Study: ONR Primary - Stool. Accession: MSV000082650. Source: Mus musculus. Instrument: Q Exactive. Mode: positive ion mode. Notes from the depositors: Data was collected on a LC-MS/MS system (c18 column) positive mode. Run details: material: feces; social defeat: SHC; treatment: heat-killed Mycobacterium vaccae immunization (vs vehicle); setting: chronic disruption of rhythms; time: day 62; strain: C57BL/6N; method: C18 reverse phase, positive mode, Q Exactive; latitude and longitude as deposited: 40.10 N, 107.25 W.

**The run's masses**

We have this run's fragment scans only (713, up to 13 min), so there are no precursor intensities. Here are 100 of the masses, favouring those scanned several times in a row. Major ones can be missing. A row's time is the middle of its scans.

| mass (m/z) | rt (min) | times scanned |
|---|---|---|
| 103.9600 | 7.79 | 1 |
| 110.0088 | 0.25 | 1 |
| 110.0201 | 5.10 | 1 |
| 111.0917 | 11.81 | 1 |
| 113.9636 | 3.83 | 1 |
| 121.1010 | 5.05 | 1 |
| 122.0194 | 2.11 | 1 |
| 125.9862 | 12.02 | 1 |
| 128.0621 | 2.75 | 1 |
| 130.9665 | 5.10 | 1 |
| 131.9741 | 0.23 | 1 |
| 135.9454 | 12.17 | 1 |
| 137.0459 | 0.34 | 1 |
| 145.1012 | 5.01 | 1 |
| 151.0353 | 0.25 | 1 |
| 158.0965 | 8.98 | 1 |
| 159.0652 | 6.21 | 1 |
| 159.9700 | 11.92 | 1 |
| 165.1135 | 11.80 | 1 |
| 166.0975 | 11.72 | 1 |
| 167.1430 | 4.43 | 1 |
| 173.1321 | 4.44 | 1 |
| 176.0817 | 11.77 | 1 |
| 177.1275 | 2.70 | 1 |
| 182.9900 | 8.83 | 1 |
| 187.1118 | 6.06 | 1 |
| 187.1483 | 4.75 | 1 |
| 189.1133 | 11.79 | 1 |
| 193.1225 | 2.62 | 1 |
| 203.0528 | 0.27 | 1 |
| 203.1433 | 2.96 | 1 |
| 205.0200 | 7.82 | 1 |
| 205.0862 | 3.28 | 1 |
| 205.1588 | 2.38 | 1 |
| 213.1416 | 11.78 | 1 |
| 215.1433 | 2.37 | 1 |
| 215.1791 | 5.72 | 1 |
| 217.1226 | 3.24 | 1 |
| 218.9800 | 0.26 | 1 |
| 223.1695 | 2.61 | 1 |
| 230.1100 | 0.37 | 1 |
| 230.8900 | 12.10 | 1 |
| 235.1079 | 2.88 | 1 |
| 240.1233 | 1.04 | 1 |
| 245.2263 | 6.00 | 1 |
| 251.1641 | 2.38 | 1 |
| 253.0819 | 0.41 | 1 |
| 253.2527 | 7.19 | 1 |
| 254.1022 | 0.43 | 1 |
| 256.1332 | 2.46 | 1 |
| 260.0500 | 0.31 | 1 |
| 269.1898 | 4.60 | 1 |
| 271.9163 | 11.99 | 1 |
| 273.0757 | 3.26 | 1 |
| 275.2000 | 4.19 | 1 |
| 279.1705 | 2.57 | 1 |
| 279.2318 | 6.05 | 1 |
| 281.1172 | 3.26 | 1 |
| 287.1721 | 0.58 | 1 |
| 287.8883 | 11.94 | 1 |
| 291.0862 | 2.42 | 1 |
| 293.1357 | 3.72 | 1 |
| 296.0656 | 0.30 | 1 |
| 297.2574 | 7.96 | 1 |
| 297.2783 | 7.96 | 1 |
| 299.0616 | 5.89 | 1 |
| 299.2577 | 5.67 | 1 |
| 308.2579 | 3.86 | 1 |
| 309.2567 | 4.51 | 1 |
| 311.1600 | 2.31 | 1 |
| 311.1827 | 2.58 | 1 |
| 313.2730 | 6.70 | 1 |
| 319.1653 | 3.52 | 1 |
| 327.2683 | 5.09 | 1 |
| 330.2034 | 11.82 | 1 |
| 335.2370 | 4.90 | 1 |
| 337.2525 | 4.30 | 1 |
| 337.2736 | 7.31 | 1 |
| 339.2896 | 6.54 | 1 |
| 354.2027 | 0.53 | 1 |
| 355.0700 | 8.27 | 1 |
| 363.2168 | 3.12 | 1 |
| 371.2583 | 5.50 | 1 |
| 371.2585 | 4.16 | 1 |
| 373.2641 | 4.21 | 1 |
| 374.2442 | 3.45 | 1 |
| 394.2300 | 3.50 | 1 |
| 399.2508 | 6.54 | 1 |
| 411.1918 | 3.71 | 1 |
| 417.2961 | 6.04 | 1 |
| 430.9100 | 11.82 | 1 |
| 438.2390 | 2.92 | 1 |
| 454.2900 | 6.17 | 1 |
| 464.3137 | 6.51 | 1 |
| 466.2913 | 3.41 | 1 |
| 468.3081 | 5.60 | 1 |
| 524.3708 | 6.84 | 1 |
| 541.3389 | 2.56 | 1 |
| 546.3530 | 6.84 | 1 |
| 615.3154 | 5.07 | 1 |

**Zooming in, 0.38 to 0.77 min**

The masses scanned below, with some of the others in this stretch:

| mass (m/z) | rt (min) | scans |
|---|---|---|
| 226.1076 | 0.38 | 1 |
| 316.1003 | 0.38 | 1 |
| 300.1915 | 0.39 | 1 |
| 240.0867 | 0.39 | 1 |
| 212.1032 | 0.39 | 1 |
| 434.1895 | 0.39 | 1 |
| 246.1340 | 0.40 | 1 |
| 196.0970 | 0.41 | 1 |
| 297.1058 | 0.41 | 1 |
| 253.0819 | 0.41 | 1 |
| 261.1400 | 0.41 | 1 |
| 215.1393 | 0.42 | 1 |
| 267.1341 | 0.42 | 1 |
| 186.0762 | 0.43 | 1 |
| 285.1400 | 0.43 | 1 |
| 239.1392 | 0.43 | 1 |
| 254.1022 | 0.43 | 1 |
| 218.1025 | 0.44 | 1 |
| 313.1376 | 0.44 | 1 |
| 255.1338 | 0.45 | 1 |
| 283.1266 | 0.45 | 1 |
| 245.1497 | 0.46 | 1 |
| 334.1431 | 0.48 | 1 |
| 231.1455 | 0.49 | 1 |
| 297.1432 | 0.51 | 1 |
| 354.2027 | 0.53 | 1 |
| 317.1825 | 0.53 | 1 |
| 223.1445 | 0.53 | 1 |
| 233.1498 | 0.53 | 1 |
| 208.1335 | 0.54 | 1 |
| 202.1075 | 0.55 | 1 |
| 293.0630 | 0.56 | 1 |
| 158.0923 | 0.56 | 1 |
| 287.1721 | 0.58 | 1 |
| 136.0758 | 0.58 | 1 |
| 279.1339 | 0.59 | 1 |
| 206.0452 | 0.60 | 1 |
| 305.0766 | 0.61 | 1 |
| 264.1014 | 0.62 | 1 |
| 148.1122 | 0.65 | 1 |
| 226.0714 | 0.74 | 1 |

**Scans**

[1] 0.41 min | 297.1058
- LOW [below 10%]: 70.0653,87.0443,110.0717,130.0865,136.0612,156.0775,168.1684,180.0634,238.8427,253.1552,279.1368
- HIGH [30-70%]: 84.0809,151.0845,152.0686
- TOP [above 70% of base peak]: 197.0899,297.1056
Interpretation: Ion C11H18N2NaO6+, likely [M+Na]+ of C11H18N2O6; structure open. Class: Carboxylic acids and derivatives.
Assigned peaks: m/z 297.1056 precursor | m/z 197.0899 C7H14N2NaO3+ (C4H4O3 lost) | m/z 180.0634 C7H11NNaO3+ (C4H7NO3 lost) | m/z 152.0686 C6H11NNaO2+ (C5H7NO4 lost) | m/z 151.0845 C6H12N2NaO+ (C5H6O5 lost) | m/z 136.0612 C4H10NO4+ (C7H8NNaO2 lost) | m/z 130.0865 C6H12NO2+ (C5H6NNaO4 lost) | m/z 87.0443 C4H7O2+ | m/z 84.0809 C5H10N+

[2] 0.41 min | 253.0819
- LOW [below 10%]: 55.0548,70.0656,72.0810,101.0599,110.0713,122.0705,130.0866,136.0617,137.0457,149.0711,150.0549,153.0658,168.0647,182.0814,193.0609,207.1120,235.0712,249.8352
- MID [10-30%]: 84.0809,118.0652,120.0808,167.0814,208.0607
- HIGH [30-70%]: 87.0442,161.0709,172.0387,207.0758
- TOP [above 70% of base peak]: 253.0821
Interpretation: Ion C11H13N2O5+, likely [M+H]+ of C11H12N2O5; structure open.
Assigned peaks: m/z 253.0821 precursor | m/z 235.0712 C11H11N2O4+ (H2O lost) | m/z 208.0607 C10H10NO4+ (CH3NO lost) | m/z 207.0758 C10H11N2O3+ (CH2O2 lost) | m/z 193.0609 C9H9N2O3+ (C2H4O2 lost) | m/z 182.0814 C9H12NO3+ (C2HNO2 lost) | m/z 172.0387 C10H6NO2+ | m/z 167.0814 C8H11N2O2+ (C3H2O3 lost) | m/z 161.0709 C9H9N2O+ (C2H4O4 lost) | m/z 153.0658 C7H9N2O2+ (C4H4O3 lost) | m/z 150.0549 C8H8NO2+ (C3H5NO3 lost) | m/z 149.0711 C8H9N2O+ (C3H4O4 lost) | m/z 120.0808 C8H10N+ (C3H3NO5 lost) | m/z 118.0652 C8H8N+ (C3H5NO5 lost) | m/z 101.0599 C5H9O2+ (C6H4N2O3 lost) | m/z 87.0442 C4H7O2+ (C7H6N2O3 lost) | m/z 84.0809 C5H10N+ (C6H3NO5 lost) | m/z 70.0656 C4H8N+ (C7H5NO5 lost) | m/z 55.0548 C4H7+ (C7H6N2O5 lost)
Possible structures for C11H12N2O5 [M+H]+ (probability): 2-[(2-aminobenzoyl)amino]butanedioic acid, Nc1ccccc1C(=O)NC(CC(=O)O)C(=O)O: 0.10 | none of these: 0.90

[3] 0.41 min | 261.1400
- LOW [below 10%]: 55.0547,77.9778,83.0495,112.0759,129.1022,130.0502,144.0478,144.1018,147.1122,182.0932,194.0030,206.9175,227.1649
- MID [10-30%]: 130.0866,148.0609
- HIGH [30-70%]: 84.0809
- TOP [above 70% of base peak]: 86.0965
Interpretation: Low-mass fragments fit 130.0866 C6H12NO2+, 112.0759 C6H10NO+, 86.0965 C5H12N+, 84.0809 C5H10N+. No confident formula. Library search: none.

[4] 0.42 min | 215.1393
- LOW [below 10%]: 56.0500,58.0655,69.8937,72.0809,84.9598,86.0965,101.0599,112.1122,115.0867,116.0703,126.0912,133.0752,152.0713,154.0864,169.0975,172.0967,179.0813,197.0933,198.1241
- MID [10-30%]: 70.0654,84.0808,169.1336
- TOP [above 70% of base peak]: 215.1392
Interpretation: Ion C10H19N2O3+, likely [M+H]+ of C10H18N2O3; structure open. Class: Carboxylic acids and derivatives.
Assigned peaks: m/z 215.1392 precursor | m/z 172.0967 C8H14NO3+ (C2H5N lost) | m/z 169.1336 C9H17N2O+ (CH2O2 lost) | m/z 169.0975 C8H13N2O2+ (C2H6O lost) | m/z 154.0864 C8H12NO2+ (C2H7NO lost) | m/z 152.0713 C8H10NO2+ | m/z 133.0752 C8H9N2+ | m/z 126.0912 C7H12NO+ (C3H7NO2 lost) | m/z 116.0703 C5H10NO2+ (C5H9NO lost) | m/z 115.0867 C5H11N2O+ (C5H8O2 lost) | m/z 112.1122 C7H14N+ (C3H5NO3 lost) | m/z 101.0599 C5H9O2+ (C5H10N2O lost) | m/z 86.0965 C5H12N+ (C5H7NO3 lost) | m/z 84.0808 C5H10N+ (C5H9NO3 lost) | m/z 72.0809 C4H10N+ (C6H9NO3 lost) | m/z 70.0654 C4H8N+ (C6H11NO3 lost) | m/z 58.0655 C3H8N+ (C7H11NO3 lost) | m/z 56.0500 C3H6N+ (C7H13NO3 lost)
Possible structures for C10H18N2O3 [M+H]+ (probability): H-Pro-Val-OH, CC(C)C(NC(=O)C1CCCN1)C(=O)O: 0.47 | none of these: 0.53

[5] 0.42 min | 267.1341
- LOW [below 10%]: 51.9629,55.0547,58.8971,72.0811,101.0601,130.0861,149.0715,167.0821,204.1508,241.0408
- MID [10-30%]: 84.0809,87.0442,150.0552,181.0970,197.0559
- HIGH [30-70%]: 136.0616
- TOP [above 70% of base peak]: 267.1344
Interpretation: Best ion formula, uncertain: C13H19N2O4+.
Assigned peaks: m/z 267.1344 precursor | m/z 197.0559 C8H9N2O4+ (C5H10 lost) | m/z 181.0970 C9H13N2O2+ (C4H6O2 lost) | m/z 167.0821 C8H11N2O2+ (C5H8O2 lost) | m/z 150.0552 C8H8NO2+ (C5H11NO2 lost) | m/z 149.0715 C8H9N2O+ (C5H10O3 lost) | m/z 130.0861 C6H12NO2+ (C7H7NO2 lost) | m/z 101.0601 C5H9O2+ (C8H10N2O2 lost) | m/z 87.0442 C4H7O2+ (C9H12N2O2 lost) | m/z 84.0809 C5H10N+ (C8H9NO4 lost) | m/z 72.0811 C4H10N+ (C9H9NO4 lost) | m/z 55.0547 C4H7+

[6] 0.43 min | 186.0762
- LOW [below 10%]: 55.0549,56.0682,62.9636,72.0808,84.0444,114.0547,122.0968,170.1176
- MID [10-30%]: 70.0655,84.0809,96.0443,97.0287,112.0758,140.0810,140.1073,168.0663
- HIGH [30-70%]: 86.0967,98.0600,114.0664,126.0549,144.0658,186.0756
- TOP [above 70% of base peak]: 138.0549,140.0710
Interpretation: The ion is C8H12NO4+.
Assigned peaks: m/z 186.0756 precursor | m/z 168.0663 C8H10NO3+ (H2O lost) | m/z 144.0658 C6H10NO3+ (C2H2O lost) | m/z 140.0710 C7H10NO2+ (CH2O2 lost) | m/z 138.0549 C7H8NO2+ (CH4O2 lost) | m/z 126.0549 C6H8NO2+ (C2H4O2 lost) | m/z 114.0547 C5H8NO2+ (C3H4O2 lost) | m/z 112.0758 C6H10NO+ (C2H2O3 lost) | m/z 98.0600 C5H8NO+ (C3H4O3 lost) | m/z 97.0287 C5H5O2+ (C3H7NO2 lost) | m/z 96.0443 C5H6NO+ (C3H6O3 lost) | m/z 86.0967 C5H12N+ (C3O4 lost) | m/z 84.0809 C5H10N+ (C3H2O4 lost) | m/z 84.0444 C4H6NO+ (C4H6O3 lost) | m/z 72.0808 C4H10N+ (C4H2O4 lost) | m/z 70.0655 C4H8N+ (C4H4O4 lost) | m/z 55.0549 C4H7+ (C4H5NO4 lost)
Possible structures (probability): N-acetylglucosamine, CC(=O)NC1C(O)OC(CO)C(O)C1O as [M+H-2H2O]+: 0.28 | CC(=O)NC1=CC(O)C(CO)OC1O as [M+H-H2O]+: 0.07 | CC(=O)NC1C2OCC(O2)C(O)C1O as [M+H-H2O]+: 0.06 | N-Acetyl-D-Mannosamine, CC(=O)NC(C=O)C(O)C(O)C(O)CO as [M+H-2H2O]+: 0.05 | CC(=O)NC1C(O)OC2COC1C2O as [M+H-H2O]+: 0.03 | none of these: 0.51

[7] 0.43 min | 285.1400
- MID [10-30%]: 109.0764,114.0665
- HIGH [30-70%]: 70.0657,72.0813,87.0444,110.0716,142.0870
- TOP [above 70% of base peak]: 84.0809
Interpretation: Low-mass fragments fit 142.0870 C7H12NO2+, 114.0665 C4H8N3O+, 110.0716 C5H8N3+, 109.0764 C6H9N2+, 84.0809 C5H10N+, 72.0813 C4H10N+, 70.0657 C4H8N+. No confident formula. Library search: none.

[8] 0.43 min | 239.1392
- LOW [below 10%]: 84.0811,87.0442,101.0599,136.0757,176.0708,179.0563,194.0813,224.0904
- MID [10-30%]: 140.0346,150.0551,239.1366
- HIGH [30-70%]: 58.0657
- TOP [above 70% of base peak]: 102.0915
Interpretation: Ion C12H19N2O3+, likely [M+H]+ of C12H18N2O3; structure open. This scan alone may not settle the call.
Assigned peaks: m/z 239.1366 precursor | m/z 194.0813 C10H12NO3+ (C2H7N lost) | m/z 150.0551 C8H8NO2+ (C4H11NO lost) | m/z 140.0346 C6H6NO3+ (C6H13N lost) | m/z 136.0757 C8H10NO+ (C4H9NO2 lost) | m/z 102.0915 C5H12NO+ (C7H7NO2 lost) | m/z 101.0599 C5H9O2+ (C7H10N2O lost) | m/z 84.0811 C5H10N+ (C7H9NO3 lost) | m/z 58.0657 C3H8N+ (C9H11NO3 lost)

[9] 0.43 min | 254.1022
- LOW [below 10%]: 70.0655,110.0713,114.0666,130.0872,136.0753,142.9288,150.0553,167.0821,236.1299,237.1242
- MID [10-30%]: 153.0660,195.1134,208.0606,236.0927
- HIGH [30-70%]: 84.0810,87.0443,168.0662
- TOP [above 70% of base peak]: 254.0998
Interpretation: Precursor loses H2O to 236.0927, C2H6O to 208.0606. Formula candidates: C12H16NO5+, score 0.93. Top candidate: [M+H]+ of C12H15NO5. Assuming C12H16NO5+: fragments: 236.0927 C12H14NO4+, 208.0606 C10H10NO4+, 168.0662 C8H10NO3+, 150.0553 C8H8NO2+, 136.0753 C8H10NO+, 130.0872 C6H12NO2+, 87.0443 C4H7O2+, 84.0810 C5H10N+, 70.0655 C4H8N+. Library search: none.

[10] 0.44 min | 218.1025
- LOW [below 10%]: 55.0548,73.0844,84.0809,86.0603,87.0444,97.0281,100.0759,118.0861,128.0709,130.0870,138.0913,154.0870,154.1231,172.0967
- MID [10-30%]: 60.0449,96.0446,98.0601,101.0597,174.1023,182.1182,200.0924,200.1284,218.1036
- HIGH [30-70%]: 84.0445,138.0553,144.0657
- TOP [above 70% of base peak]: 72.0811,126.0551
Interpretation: Ion C9H16NO5+, likely [M+H]+ of C9H15NO5; structure open.
Assigned peaks: m/z 218.1036 precursor | m/z 200.0924 C9H14NO4+ (H2O lost) | m/z 172.0967 C8H14NO3+ (CH2O2 lost) | m/z 154.0870 C8H12NO2+ (CH2O2 + H2O lost) | m/z 144.0657 C6H10NO3+ (C3H6O2 lost) | m/z 138.0913 C8H12NO+ (CH4O4 lost) | m/z 138.0553 C7H8NO2+ | m/z 130.0870 C6H12NO2+ (C3H4O3 lost) | m/z 128.0709 C6H10NO2+ (C3H6O3 lost) | m/z 126.0551 C6H8NO2+ (C3H8O3 lost) | m/z 118.0861 C5H12NO2+ (C4H4O3 lost) | m/z 101.0597 C5H9O2+ (C4H7NO3 lost) | m/z 100.0759 C5H10NO+ (C4H6O4 lost) | m/z 98.0601 C5H8NO+ (C4H8O4 lost) | m/z 97.0281 C5H5O2+ (C4H11NO3 lost) | m/z 96.0446 C5H6NO+ (C4H10O4 lost) | m/z 87.0444 C4H7O2+ (C5H9NO3 lost) | m/z 86.0603 C4H8NO+ (C5H8O4 lost) | m/z 84.0809 C5H10N+ (C4H6O5 lost) | m/z 84.0445 C4H6NO+ (C5H10O4 lost) | m/z 72.0811 C4H10N+ (C5H6O5 lost) | m/z 60.0449 C2H6NO+ (C7H10O4 lost) | m/z 55.0548 C4H7+ (C5H9NO5 lost)
Possible structures for C9H15NO5 [M+H]+ (probability): 2-(propanoylamino)hexanedioic acid, CCC(=O)NC(CCCC(=O)O)C(=O)O (in silico): 0.15 | 2-(butanoylamino)pentanedioic acid, CCCC(=O)NC(CCC(=O)O)C(=O)O: 0.12 | none of these: 0.73

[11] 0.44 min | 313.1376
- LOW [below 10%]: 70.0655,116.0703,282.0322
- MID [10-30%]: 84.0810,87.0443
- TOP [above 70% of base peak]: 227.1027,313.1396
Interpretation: Best ion formula, uncertain: C14H21N2O6+.
Assigned peaks: m/z 313.1396 precursor | m/z 227.1027 C10H15N2O4+ (C4H6O2 lost) | m/z 116.0703 C5H10NO2+ (C9H11NO4 lost) | m/z 87.0443 C4H7O2+ | m/z 84.0810 C5H10N+ | m/z 70.0655 C4H8N+

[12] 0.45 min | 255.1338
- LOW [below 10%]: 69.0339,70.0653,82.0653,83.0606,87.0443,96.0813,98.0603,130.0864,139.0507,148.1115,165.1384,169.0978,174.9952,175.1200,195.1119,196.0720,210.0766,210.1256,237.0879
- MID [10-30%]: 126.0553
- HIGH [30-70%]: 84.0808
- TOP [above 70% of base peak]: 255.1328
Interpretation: Ion C12H19N2O4+, likely [M+H]+ of C12H18N2O4; structure open. Class: Carboxylic acids and derivatives.
Assigned peaks: m/z 255.1328 precursor | m/z 210.0766 C10H12NO4+ (C2H7N lost) | m/z 169.0978 C8H13N2O2+ (C4H6O2 lost) | m/z 165.1384 C10H17N2+ (C2H2O4 lost) | m/z 148.1115 C10H14N+ (C2H5NO4 lost) | m/z 139.0507 C6H7N2O2+ (C6H12O2 lost) | m/z 130.0864 C6H12NO2+ (C6H7NO2 lost) | m/z 126.0553 C6H8NO2+ (C6H11NO2 lost) | m/z 98.0603 C5H8NO+ (C7H11NO3 lost) | m/z 96.0813 C6H10N+ (C6H9NO4 lost) | m/z 87.0443 C4H7O2+ (C8H12N2O2 lost) | m/z 84.0808 C5H10N+ (C7H9NO4 lost) | m/z 83.0606 C4H7N2+ (C8H12O4 lost) | m/z 82.0653 C5H8N+ (C7H11NO4 lost) | m/z 70.0653 C4H8N+ (C8H11NO4 lost) | m/z 69.0339 C4H5O+ (C8H14N2O3 lost)
Possible structures for C12H18N2O4 [M+H]+ (probability): Pyridosine, Cc1cc(=O)c(O)cn1CCCCC(N)C(=O)O: 0.14 | none of these: 0.86

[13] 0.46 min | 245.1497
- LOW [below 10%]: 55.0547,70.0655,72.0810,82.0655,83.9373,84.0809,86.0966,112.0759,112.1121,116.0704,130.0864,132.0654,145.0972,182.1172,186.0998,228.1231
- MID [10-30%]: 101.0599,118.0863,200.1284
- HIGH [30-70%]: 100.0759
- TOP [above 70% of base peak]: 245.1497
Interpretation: The ion is C11H21N2O4+. Class: Carboxylic acids and derivatives.
Assigned peaks: m/z 245.1497 precursor | m/z 228.1231 C11H18NO4+ (NH3 lost) | m/z 200.1284 C10H18NO3+ (CH3NO lost) | m/z 182.1172 C10H16NO2+ (CH5NO2 lost) | m/z 145.0972 C6H13N2O2+ (C5H8O2 lost) | m/z 132.0654 C5H10NO3+ (C6H11NO lost) | m/z 130.0864 C6H12NO2+ (C5H9NO2 lost) | m/z 118.0863 C5H12NO2+ (C6H9NO2 lost) | m/z 116.0704 C5H10NO2+ (C6H11NO2 lost) | m/z 112.1121 C7H14N+ (C4H7NO4 lost) | m/z 101.0599 C5H9O2+ (C6H12N2O2 lost) | m/z 100.0759 C5H10NO+ (C6H11NO3 lost) | m/z 86.0966 C5H12N+ (C6H9NO4 lost) | m/z 84.0809 C5H10N+ (C6H11NO4 lost) | m/z 82.0655 C5H8N+ (C6H13NO4 lost) | m/z 72.0810 C4H10N+ (C7H11NO4 lost) | m/z 70.0655 C4H8N+ (C7H13NO4 lost) | m/z 55.0547 C4H7+ (C7H14N2O4 lost)

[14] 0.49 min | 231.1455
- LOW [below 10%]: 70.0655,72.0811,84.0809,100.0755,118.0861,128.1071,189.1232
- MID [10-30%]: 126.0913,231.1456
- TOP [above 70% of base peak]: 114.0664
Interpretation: Ion C9H19N4O3+, likely [M+H]+ of C9H18N4O3; structure open. Class: Carboxylic acids and derivatives.
Assigned peaks: m/z 231.1456 precursor | m/z 189.1232 C8H17N2O3+ (CH2N2 lost) | m/z 128.1071 C7H14NO+ (C2H5N3O2 lost) | m/z 126.0913 C7H12NO+ (C2H7N3O2 lost) | m/z 118.0861 C5H12NO2+ (C4H7N3O lost) | m/z 114.0664 C4H8N3O+ (C5H11NO2 lost) | m/z 84.0809 C5H10N+ (C4H9N3O3 lost)

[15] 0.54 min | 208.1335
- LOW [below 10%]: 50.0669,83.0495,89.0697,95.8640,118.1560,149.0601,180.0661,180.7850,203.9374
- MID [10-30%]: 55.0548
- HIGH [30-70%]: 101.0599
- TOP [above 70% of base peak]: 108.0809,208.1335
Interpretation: The ion is C12H18NO2+.
Assigned peaks: m/z 208.1335 precursor | m/z 149.0601 C9H9O2+ (C3H9N lost) | m/z 108.0809 C7H10N+ (C5H8O2 lost) | m/z 101.0599 C5H9O2+ (C7H9N lost) | m/z 83.0495 C5H7O+ (C7H11NO lost) | m/z 55.0548 C4H7+ (C8H11NO2 lost)

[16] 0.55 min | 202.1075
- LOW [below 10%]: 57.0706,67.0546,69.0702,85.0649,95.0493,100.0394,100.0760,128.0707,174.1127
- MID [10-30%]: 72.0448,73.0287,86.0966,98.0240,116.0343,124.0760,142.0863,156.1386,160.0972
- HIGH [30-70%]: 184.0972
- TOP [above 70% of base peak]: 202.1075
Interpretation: Neutral formula C9H17NO5 ([M+H-H2O]+); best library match pantothenic acid, SMILES CC(C)(CO)C(O)C(=O)NCCC(=O)O. (Organic oxygen compounds / Organooxygen compounds).
Assigned peaks: m/z 202.1075 precursor | m/z 184.0972 C9H14NO3+ (H2O lost) | m/z 174.1127 C8H16NO3+ (CO lost) | m/z 160.0972 C7H14NO3+ (C2H2O lost) | m/z 142.0863 C7H12NO2+ (C2H4O2 lost) | m/z 124.0760 C7H10NO+ (C2H6O3 lost) | m/z 116.0343 C4H6NO3+ from *C(=O)NCCC(=O)O | m/z 100.0394 C4H6NO2+ (C5H10O2 lost) | m/z 98.0240 C4H4NO2+ (C5H12O2 lost) | m/z 95.0493 C6H7O+ (C3H9NO3 lost) | m/z 86.0966 C5H12N+ (C4H4O4 lost) | m/z 85.0649 C5H9O+ (C4H7NO3 lost) | m/z 73.0287 C3H5O2+ (C6H11NO2 lost) | m/z 72.0448 C3H6NO+ (C6H10O3 lost) | m/z 69.0702 C5H9+ (C4H7NO4 lost) | m/z 67.0546 C5H7+ (C4H9NO4 lost) | m/z 57.0706 C4H9+ (C5H7NO4 lost)

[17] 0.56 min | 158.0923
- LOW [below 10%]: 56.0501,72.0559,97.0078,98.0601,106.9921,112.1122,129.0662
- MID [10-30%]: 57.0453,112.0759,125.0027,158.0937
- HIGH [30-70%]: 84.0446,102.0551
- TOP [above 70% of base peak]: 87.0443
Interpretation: The ion is C6H12N3O2+.
Assigned peaks: m/z 158.0937 precursor | m/z 129.0662 C5H9N2O2+ (CH3N lost) | m/z 102.0551 C4H8NO2+ (C2H4N2 lost) | m/z 87.0443 C4H7O2+ (C2H5N3 lost) | m/z 84.0446 C4H6NO+ (C2H6N2O lost) | m/z 57.0453 C2H5N2+ (C4H7NO2 lost)

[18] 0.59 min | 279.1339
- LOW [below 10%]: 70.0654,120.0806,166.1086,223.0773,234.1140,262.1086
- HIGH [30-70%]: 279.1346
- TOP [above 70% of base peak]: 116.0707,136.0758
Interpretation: Putatively tyrosyl-proline (C14H18N2O4, [M+H]+): O=C(C(N)Cc1ccc(O)cc1)N1CCCC1C(=O)O. (Organic acids and derivatives > Carboxylic acids and derivatives).
Assigned peaks: m/z 279.1346 precursor | m/z 262.1086 C14H16NO4+ (NH3 lost) | m/z 136.0758 C8H10NO+ tyrosine immonium | m/z 120.0806 C8H10N+ phenylalanine immonium | m/z 116.0707 C5H10NO2+ from *N1CCCC1C(=O)O | m/z 70.0654 C4H8N+ pyrrolinium (proline/pyrrolidine immonium)

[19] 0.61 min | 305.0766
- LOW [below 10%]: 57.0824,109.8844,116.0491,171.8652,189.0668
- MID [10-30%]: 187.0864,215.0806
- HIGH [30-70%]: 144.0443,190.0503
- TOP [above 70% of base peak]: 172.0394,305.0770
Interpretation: Ion C14H13N2O6+, likely [M+H]+ of C14H12N2O6; structure open. Class: Carboxylic acids and derivatives.
Assigned peaks: m/z 305.0770 precursor | m/z 190.0503 C10H8NO3+ (C4H5NO3 lost) | m/z 189.0668 C10H9N2O2+ (C4H4O4 lost) | m/z 187.0864 C11H11N2O+ (C3H2O5 lost) | m/z 172.0394 C10H6NO2+ (C4H7NO4 lost) | m/z 144.0443 C9H6NO+ (C5H7NO5 lost) | m/z 116.0491 C8H6N+ (C6H7NO6 lost)
Possible structures for C14H12N2O6 [M+H]+ (probability): 2-(2-oxo-1,2-dihydroquinoline-4-carboxamido)succinic acid, O=C(O)CC(NC(=O)c1cc(O)nc2ccccc12)C(=O)O: 0.25 | none of these: 0.75

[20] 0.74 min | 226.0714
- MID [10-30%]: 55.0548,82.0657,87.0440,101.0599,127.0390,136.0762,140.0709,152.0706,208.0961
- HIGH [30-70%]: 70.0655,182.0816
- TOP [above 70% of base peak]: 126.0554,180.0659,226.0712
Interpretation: Ion C10H12NO5+, likely [M+H]+ of C10H11NO5; structure open.
Assigned peaks: m/z 226.0712 precursor | m/z 182.0816 C9H12NO3+ (CO2 lost) | m/z 180.0659 C9H10NO3+ (CH2O2 lost) | m/z 152.0706 C8H10NO2+ (C2H2O3 lost) | m/z 140.0709 C7H10NO2+ (C3H2O3 lost) | m/z 136.0762 C8H10NO+ (C2H2O4 lost) | m/z 127.0390 C6H7O3+ (C4H5NO2 lost) | m/z 126.0554 C6H8NO2+ (C4H4O3 lost) | m/z 101.0599 C5H9O2+ (C5H3NO3 lost) | m/z 87.0440 C4H7O2+ (C6H5NO3 lost) | m/z 82.0657 C5H8N+ (C5H4O5 lost) | m/z 70.0655 C4H8N+ (C6H4O5 lost) | m/z 55.0548 C4H7+ (C6H5NO5 lost)

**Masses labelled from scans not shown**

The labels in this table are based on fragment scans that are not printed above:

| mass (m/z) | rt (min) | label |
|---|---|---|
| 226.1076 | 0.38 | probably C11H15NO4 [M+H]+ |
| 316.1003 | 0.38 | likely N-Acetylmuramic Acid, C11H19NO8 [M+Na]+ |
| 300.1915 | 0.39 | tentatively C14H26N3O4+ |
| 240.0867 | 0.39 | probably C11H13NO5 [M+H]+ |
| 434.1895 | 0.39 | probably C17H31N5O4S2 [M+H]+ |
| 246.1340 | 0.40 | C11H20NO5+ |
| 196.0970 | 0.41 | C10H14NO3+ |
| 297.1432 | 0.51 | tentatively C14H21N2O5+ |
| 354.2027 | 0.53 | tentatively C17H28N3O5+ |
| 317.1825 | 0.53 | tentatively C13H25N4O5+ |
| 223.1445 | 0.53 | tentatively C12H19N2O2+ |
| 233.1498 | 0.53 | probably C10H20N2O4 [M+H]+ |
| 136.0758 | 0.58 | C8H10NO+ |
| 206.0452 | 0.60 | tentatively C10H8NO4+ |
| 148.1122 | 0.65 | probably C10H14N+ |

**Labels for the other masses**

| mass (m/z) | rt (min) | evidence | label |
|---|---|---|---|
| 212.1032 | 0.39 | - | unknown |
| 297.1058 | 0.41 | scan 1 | probably C11H18N2O6 [M+Na]+ |
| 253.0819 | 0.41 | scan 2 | probably C11H12N2O5 [M+H]+ |
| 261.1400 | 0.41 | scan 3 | unknown |
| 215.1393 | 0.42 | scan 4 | probably C10H18N2O3 [M+H]+ |
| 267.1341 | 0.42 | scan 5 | tentatively C13H19N2O4+ |
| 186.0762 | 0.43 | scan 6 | C8H12NO4+ |
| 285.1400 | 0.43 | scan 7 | unknown |
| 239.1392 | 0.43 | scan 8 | probably C12H18N2O3 [M+H]+ |
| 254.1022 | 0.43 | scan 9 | unknown |
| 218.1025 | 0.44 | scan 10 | probably C9H15NO5 [M+H]+ |
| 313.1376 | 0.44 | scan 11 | tentatively C14H21N2O6+ |
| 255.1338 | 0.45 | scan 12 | probably C12H18N2O4 [M+H]+ |
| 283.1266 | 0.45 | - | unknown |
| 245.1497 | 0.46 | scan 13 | C11H21N2O4+ |
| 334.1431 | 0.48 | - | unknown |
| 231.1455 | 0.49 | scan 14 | probably C9H18N4O3 [M+H]+ |
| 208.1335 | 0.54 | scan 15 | C12H18NO2+ |
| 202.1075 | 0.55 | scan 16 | putatively pantothenic acid, C9H17NO5 [M+H-H2O]+ |
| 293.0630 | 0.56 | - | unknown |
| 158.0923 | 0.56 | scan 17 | C6H12N3O2+ |
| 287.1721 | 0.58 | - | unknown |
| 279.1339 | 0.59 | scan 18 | putatively tyrosyl-proline, C14H18N2O4 [M+H]+ |
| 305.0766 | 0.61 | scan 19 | probably C14H12N2O6 [M+H]+ |
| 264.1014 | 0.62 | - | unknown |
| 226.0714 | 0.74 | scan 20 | probably C10H11NO5 [M+H]+ |